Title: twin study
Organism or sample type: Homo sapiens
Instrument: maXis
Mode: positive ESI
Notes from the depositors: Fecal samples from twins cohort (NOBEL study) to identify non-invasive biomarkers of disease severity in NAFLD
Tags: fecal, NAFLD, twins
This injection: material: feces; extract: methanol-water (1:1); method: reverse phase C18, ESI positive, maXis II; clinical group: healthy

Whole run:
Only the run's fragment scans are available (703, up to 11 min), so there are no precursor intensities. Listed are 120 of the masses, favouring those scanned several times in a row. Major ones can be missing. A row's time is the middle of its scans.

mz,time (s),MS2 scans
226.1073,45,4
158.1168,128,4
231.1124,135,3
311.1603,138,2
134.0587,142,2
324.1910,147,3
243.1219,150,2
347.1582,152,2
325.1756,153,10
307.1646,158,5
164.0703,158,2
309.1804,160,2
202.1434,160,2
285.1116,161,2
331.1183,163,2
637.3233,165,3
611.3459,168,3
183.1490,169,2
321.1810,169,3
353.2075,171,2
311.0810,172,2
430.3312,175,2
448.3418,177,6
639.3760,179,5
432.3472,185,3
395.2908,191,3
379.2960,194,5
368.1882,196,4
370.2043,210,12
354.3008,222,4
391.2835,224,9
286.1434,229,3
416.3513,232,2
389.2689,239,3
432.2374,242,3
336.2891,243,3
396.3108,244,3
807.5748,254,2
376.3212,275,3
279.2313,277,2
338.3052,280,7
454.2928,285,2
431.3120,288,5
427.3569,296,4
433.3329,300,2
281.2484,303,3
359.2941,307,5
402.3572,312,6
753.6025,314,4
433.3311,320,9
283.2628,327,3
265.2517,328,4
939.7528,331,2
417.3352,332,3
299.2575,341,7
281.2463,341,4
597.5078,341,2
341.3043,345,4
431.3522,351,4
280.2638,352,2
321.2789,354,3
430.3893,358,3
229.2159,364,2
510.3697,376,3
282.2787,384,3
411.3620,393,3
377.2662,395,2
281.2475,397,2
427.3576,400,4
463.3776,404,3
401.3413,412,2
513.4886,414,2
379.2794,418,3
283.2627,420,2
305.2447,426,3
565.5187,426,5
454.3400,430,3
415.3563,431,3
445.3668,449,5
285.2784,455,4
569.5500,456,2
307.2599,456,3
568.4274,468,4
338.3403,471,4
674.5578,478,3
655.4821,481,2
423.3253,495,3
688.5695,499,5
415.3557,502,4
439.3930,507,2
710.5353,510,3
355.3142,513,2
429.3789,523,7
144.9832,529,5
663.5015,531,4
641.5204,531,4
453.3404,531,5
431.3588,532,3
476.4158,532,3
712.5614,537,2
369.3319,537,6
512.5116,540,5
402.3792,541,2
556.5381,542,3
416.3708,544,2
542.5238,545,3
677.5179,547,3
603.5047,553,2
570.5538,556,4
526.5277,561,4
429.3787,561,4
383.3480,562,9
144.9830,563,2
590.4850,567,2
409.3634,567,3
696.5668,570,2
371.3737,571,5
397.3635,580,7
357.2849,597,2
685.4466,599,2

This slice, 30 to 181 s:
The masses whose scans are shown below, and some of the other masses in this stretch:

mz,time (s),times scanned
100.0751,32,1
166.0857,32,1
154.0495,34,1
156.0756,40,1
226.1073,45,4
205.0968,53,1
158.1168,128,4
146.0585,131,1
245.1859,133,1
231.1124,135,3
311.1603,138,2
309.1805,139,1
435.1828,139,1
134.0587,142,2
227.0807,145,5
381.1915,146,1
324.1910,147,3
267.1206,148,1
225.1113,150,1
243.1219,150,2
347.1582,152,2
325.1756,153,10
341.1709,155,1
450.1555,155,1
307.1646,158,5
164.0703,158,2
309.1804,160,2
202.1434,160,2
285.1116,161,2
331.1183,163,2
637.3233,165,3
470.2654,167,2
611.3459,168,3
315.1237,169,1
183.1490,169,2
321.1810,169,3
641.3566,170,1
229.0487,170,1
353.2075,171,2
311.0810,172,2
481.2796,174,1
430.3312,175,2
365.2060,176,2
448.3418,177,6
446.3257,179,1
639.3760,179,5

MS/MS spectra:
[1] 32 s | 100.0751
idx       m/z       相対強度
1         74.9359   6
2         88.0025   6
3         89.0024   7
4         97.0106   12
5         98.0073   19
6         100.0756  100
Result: Best ion formula, uncertain: C5H10NO+. This scan alone may not settle the call.

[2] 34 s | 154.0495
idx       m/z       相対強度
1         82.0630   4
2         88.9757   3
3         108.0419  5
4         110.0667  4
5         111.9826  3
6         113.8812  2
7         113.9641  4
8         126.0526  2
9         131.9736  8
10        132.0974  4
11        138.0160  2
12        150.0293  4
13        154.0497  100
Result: Best ion formula, uncertain: C7H8NO3+. This scan alone may not settle the call.

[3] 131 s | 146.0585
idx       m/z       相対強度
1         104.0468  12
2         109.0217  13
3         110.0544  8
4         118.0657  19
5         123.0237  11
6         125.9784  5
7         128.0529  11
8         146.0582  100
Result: Neutral losses: C2H2O to 104.0468.

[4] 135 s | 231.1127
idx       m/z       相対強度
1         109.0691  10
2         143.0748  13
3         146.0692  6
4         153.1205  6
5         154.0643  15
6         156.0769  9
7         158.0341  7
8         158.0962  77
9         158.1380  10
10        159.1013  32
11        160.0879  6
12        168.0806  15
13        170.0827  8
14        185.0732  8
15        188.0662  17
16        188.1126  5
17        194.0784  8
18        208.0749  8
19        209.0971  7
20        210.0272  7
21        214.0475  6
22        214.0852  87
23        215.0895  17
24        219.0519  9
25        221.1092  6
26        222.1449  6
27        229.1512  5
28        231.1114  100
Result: Composition C13H15N2O2+; not identified further. Estimated probability 1.00.
Annotated peaks:
154.0643 C11H8N+ loss of C2H7NO2
158.0962 C11H12N+ loss of C2H3NO2
168.0806 C12H10N+ loss of CH5NO2
214.0852 C13H12NO2+ loss of NH3
231.1114 C13H15N2O2+ precursor

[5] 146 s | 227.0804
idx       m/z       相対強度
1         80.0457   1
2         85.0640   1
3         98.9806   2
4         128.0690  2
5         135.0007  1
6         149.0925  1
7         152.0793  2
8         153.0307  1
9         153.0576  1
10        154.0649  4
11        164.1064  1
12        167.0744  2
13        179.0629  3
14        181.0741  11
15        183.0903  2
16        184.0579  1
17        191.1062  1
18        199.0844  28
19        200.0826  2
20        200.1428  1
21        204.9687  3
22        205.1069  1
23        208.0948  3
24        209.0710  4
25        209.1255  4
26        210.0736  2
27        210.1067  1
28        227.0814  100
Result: Likely formula C13H10N2O2 ([M+H]+, ion C13H11N2O2+).

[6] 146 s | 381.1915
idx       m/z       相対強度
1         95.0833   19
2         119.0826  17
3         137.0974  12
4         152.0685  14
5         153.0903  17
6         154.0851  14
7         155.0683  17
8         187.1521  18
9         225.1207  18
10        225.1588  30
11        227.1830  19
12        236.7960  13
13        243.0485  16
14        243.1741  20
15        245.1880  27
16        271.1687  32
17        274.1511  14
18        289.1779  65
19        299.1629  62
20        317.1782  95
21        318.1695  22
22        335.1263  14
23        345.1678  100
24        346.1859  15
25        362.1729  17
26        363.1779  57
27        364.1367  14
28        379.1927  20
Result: Likely formula C20H28O7 ([M+H]+, ion C20H29O7+).

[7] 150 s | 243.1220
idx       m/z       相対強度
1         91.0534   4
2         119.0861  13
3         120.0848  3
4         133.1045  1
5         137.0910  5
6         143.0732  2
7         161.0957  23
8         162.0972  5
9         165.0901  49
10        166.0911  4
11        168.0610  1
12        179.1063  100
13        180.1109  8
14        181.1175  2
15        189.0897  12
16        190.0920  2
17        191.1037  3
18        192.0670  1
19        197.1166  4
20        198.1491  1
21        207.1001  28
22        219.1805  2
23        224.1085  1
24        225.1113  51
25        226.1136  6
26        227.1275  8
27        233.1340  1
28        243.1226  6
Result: Likely formula C12H18O5 ([M+H]+, ion C12H19O5+). Estimated probability 0.97.
Ranked candidates for C12H18O5 [M+H]+:
0.10 O=C(O)CCC12CCCCC1(O)OC(=O)CC2
0.09 O=C(O)CCC1(CCC(=O)O)CCCCC1=O
0.07 O=C(O)CCCCC1C(=O)CCC1CC(=O)O (in silico)
0.05 CC1CCC(CC(=O)O)C(CCC(=O)O)C1=O
0.04 3-[3-(2-carboxyethyl)-2-oxocyclohexyl]propanoic acid, O=C(O)CCC1CCCC(CCC(=O)O)C1=O
0.65 something else
Annotated peaks:
91.0534 C7H7+
119.0861 C9H11+
161.0957 C11H13O+
165.0901 C10H13O2+ loss of C2H6O3
179.1063 C11H15O2+ loss of CH2O2 + H2O
189.0897 C12H13O2+ loss of 3 H2O
197.1166 C11H17O3+ loss of CH2O2
207.1001 C12H15O3+ loss of 2 H2O
225.1113 C12H17O4+ loss of H2O
243.1226 C12H19O5+ precursor

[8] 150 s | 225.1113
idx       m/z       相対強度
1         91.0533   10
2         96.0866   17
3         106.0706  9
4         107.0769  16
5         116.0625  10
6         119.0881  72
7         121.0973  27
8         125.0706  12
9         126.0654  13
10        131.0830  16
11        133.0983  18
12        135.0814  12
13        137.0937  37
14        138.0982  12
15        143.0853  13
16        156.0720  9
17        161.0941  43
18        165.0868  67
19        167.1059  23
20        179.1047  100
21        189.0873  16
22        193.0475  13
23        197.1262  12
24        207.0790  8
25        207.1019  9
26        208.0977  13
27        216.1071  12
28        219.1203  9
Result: Comes out with scan 7, and together they fit one molecule, C12H18O5, as [M+H]+ there and [M+H-H2O]+ here. So this ion is probably C12H17O4+.

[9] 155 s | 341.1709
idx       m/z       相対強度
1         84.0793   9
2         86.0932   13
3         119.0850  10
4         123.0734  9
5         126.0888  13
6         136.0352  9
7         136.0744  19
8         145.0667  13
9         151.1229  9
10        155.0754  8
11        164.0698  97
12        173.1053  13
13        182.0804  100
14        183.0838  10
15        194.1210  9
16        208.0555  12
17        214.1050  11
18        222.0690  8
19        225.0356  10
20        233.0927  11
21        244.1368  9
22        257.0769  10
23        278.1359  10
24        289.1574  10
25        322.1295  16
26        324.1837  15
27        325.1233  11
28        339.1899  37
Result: Best ion formula, uncertain: C16H25N2O6+. This ion alone may not settle the call. Estimated probability 0.72.
Annotated peaks:
119.0850 C9H11+
136.0744 C8H10NO+
151.1229 C9H15N2+
164.0698 C9H10NO2+
182.0804 C9H12NO3+
257.0769 C10H13N2O6+ loss of C6H12
278.1359 C15H20NO4+ loss of CH5NO2

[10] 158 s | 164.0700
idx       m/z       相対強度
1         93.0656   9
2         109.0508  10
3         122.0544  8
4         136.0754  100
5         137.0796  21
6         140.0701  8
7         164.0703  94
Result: Composition C9H10NO2+; not identified further. Estimated probability 0.99.
Annotated peaks:
136.0754 C8H10NO+ loss of CO
164.0703 C9H10NO2+ precursor

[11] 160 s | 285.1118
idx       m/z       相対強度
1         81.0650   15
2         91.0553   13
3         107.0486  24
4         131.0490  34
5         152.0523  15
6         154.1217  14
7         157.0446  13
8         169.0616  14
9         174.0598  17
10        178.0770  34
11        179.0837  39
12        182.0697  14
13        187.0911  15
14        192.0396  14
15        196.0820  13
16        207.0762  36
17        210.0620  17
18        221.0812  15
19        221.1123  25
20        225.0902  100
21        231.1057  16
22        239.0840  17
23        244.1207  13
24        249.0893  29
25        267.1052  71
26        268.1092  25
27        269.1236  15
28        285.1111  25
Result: Likely formula C17H16O4 ([M+H]+, ion C17H17O4+).

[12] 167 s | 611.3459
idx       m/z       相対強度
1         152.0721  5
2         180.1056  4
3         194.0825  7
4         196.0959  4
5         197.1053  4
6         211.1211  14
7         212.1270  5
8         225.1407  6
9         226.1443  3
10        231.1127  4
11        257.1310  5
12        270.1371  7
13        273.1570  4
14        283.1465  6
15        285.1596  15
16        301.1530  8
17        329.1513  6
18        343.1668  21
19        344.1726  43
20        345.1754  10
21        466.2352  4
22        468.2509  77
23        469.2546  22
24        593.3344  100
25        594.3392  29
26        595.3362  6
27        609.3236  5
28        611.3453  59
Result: Likely formula C33H46N4O7 ([M+H]+, ion C33H47N4O7+). Estimated probability 0.97.
Annotated peaks:
196.0959 C10H14NO3+
211.1211 C14H15N2+
257.1310 C20H17+
283.1465 C22H19+
285.1596 C17H21N2O2+
301.1530 C17H21N2O3+
329.1513 C23H21O2+
343.1668 C24H23O2+
344.1726 C22H22N3O+
468.2509 C31H34NO3+
593.3344 C33H45N4O6+ loss of H2O
611.3453 C33H47N4O7+ precursor

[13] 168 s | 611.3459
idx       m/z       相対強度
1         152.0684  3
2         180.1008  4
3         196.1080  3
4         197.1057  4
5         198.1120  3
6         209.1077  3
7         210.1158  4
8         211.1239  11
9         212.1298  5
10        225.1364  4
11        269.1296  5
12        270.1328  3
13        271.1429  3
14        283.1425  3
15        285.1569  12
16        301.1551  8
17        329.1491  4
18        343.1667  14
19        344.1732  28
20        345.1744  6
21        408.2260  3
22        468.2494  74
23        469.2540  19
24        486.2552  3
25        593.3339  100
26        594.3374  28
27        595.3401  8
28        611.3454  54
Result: Likely formula C33H46N4O7 ([M+H]+, ion C33H47N4O7+). Estimated probability 0.97. Likely class: Tetrapyrroles and derivatives.
Annotated peaks:
180.1008 C10H14NO2+
301.1551 C17H21N2O3+
329.1491 C18H21N2O4+
344.1732 C22H22N3O+
593.3339 C33H45N4O6+ loss of H2O
611.3454 C33H47N4O7+ precursor

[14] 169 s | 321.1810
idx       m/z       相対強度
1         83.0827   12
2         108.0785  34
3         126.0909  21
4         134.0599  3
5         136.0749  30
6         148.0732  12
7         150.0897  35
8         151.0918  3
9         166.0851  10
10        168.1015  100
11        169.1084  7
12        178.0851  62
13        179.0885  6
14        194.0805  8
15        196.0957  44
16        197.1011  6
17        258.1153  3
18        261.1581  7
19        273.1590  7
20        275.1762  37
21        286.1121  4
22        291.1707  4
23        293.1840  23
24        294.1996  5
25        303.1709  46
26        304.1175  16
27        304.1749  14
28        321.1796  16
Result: Composition C17H25N2O4+; not identified further. Estimated probability 1.00.
Annotated peaks:
126.0909 C7H12NO+
136.0749 C8H10NO+
166.0851 C9H12NO2+
168.1015 C9H14NO2+
178.0851 C10H12NO2+
194.0805 C10H12NO3+
196.0957 C10H14NO3+
261.1581 C15H21N2O2+ loss of C2H4O2
273.1590 C16H21N2O2+ loss of CH4O2
275.1762 C16H23N2O2+ loss of CH2O2
291.1707 C16H23N2O3+ loss of CH2O
293.1840 C16H25N2O3+ loss of CO
303.1709 C17H23N2O3+ loss of H2O
321.1796 C17H25N2O4+ precursor

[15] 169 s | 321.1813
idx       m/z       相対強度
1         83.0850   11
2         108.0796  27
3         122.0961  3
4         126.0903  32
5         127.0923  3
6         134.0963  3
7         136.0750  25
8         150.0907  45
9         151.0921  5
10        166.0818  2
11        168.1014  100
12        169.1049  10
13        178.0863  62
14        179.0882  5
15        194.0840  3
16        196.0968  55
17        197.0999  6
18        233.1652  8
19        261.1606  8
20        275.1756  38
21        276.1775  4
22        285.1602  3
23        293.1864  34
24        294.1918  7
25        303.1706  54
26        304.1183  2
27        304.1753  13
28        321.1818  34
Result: Composition C17H25N2O4+; not identified further. Estimated probability 1.00.
Annotated peaks:
83.0850 C6H11+
108.0796 C7H10N+
126.0903 C7H12NO+
136.0750 C8H10NO+
150.0907 C9H12NO+
168.1014 C9H14NO2+
178.0863 C10H12NO2+
196.0968 C10H14NO3+
233.1652 C14H21N2O+ loss of C3H4O3
275.1756 C16H23N2O2+ loss of CH2O2
293.1864 C16H25N2O3+ loss of CO
303.1706 C17H23N2O3+ loss of H2O
321.1818 C17H25N2O4+ precursor

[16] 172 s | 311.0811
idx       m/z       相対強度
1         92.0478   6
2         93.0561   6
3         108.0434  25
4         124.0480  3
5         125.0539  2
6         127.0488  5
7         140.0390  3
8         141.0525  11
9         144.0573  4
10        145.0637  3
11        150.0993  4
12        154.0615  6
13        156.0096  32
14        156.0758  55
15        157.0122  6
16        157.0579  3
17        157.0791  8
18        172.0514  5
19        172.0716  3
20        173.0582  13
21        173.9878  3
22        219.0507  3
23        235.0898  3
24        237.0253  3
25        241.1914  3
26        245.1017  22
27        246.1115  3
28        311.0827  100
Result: C12H14N4O4S, [M+H]+: Sulfadoxine or an isomer (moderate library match). COc1ncnc(NS(=O)(=O)c2ccc(N)cc2)c1OC Ambiguous: Sulfadimethoxine (COc1cc(NS(=O)(=O)c2ccc(N)cc2)nc(OC)n1) fits too.
Annotated peaks:
108.0434 C6H6NO+
127.0488 C5H7N2O2+
141.0525 C5H7N3O2+•
156.0096 C4H4N4OS+•
156.0758 C6H10N3O2+
245.1017 C12H13N4O2+ loss of H2O2S
311.0827 C12H15N4O4S+ precursor

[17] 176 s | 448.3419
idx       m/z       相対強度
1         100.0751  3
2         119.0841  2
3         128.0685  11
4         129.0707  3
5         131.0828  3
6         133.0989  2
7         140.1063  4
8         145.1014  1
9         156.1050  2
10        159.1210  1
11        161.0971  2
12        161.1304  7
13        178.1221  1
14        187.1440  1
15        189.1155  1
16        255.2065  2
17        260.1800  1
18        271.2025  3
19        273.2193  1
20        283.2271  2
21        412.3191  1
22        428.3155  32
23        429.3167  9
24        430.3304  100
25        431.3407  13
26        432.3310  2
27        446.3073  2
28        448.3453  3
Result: Composition C27H46NO4+; not identified further. Estimated probability 1.00.
Annotated peaks:
430.3304 C27H44NO3+ loss of H2O
448.3453 C27H46NO4+ precursor

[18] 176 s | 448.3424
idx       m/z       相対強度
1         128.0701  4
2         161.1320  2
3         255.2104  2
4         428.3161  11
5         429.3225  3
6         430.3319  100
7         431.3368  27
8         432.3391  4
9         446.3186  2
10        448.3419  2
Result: Composition C27H46NO4+; not identified further. Estimated probability 1.00. Likely class: Steroids and steroid derivatives.
Annotated peaks:
128.0701 C6H10NO2+
430.3319 C27H44NO3+ loss of H2O
448.3419 C27H46NO4+ precursor

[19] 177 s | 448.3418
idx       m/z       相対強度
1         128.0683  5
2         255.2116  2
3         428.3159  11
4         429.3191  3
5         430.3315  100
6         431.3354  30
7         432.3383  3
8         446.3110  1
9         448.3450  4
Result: Composition C27H46NO4+; not identified further. Estimated probability 1.00. Likely class: Steroids and steroid derivatives.
Annotated peaks:
430.3315 C27H44NO3+ loss of H2O
448.3450 C27H46NO4+ precursor

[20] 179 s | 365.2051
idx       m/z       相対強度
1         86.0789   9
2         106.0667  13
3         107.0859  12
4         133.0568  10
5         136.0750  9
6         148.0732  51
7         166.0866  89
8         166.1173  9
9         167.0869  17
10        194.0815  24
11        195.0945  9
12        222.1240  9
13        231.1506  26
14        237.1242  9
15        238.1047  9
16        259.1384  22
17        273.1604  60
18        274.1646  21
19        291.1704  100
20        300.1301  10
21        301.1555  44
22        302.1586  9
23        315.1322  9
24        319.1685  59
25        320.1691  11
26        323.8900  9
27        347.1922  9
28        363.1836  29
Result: Best ion formula, uncertain: C19H29N2O5+. Estimated probability 0.76.
Annotated peaks:
107.0859 C8H11+
136.0750 C8H10NO+
166.0866 C9H12NO2+
194.0815 C10H12NO3+
273.1604 C16H21N2O2+ loss of C3H8O3
291.1704 C16H23N2O3+ loss of C3H6O2
301.1555 C17H21N2O3+

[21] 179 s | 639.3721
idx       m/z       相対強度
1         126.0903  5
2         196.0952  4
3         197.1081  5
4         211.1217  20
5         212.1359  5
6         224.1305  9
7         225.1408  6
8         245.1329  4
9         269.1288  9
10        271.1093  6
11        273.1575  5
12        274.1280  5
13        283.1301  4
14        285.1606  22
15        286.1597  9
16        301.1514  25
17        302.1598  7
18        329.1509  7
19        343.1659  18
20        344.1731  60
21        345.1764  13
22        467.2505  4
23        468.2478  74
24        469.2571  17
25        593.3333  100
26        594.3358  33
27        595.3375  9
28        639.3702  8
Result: Likely formula C35H50N4O7 ([M+H]+, ion C35H51N4O7+). Estimated probability 0.87. Likely class: Tetrapyrroles and derivatives. This scan alone may not settle the call.
Annotated peaks:
126.0903 C7H12NO+
196.0952 C10H14NO3+
211.1217 C14H15N2+
245.1329 C19H17+
269.1288 C16H17N2O2+
273.1575 C16H21N2O2+
274.1280 C12H20NO6+
302.1598 C14H24NO6+
344.1731 C22H22N3O+
468.2478 C26H34N3O5+
469.2571 C28H37O6+
593.3333 C33H45N4O6+ loss of C2H6O
639.3702 C35H51N4O7+ precursor

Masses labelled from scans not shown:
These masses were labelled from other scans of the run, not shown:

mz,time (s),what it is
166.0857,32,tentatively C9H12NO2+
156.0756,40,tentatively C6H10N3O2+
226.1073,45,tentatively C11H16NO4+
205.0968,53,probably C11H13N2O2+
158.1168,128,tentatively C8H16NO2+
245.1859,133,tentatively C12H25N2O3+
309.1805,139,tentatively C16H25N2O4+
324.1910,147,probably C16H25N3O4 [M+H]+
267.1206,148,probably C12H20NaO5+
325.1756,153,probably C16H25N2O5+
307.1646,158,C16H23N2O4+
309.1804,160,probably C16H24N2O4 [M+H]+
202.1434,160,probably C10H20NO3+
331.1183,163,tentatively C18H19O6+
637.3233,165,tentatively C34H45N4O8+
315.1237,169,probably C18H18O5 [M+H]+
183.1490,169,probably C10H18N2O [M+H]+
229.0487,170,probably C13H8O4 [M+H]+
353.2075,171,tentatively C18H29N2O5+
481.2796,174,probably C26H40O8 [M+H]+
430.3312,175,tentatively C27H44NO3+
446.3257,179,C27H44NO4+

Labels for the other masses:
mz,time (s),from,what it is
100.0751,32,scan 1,tentatively C5H10NO+
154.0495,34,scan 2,tentatively C7H8NO3+
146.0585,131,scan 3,unknown
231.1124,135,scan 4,C13H15N2O2+
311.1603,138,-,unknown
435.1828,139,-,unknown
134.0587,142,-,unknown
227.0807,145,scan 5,probably C13H10N2O2 [M+H]+
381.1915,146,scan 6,probably C20H28O7 [M+H]+
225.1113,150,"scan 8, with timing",probably [M+H-H2O]+ of the molecule that gives 243.1219 (C12H18O5)
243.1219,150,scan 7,probably C12H18O5 [M+H]+
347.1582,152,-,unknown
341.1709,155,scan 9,tentatively C16H25N2O6+
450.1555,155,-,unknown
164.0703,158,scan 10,C9H10NO2+
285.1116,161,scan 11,probably C17H16O4 [M+H]+
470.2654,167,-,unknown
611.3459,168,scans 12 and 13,probably C33H46N4O7 [M+H]+
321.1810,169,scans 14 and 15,C17H25N2O4+
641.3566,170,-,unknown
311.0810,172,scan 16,"tentatively Sulfadoxine or an isomer, C12H14N4O4S [M+H]+, often an added standard"
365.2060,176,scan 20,tentatively C19H29N2O5+
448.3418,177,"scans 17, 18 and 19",C27H46NO4+
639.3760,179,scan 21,probably C35H50N4O7 [M+H]+

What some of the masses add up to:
- At 150 s, 2 masses probably come from one molecule, C12H18O5: 243.1219 [M+H]+ and 225.1113 [M+H-H2O]+.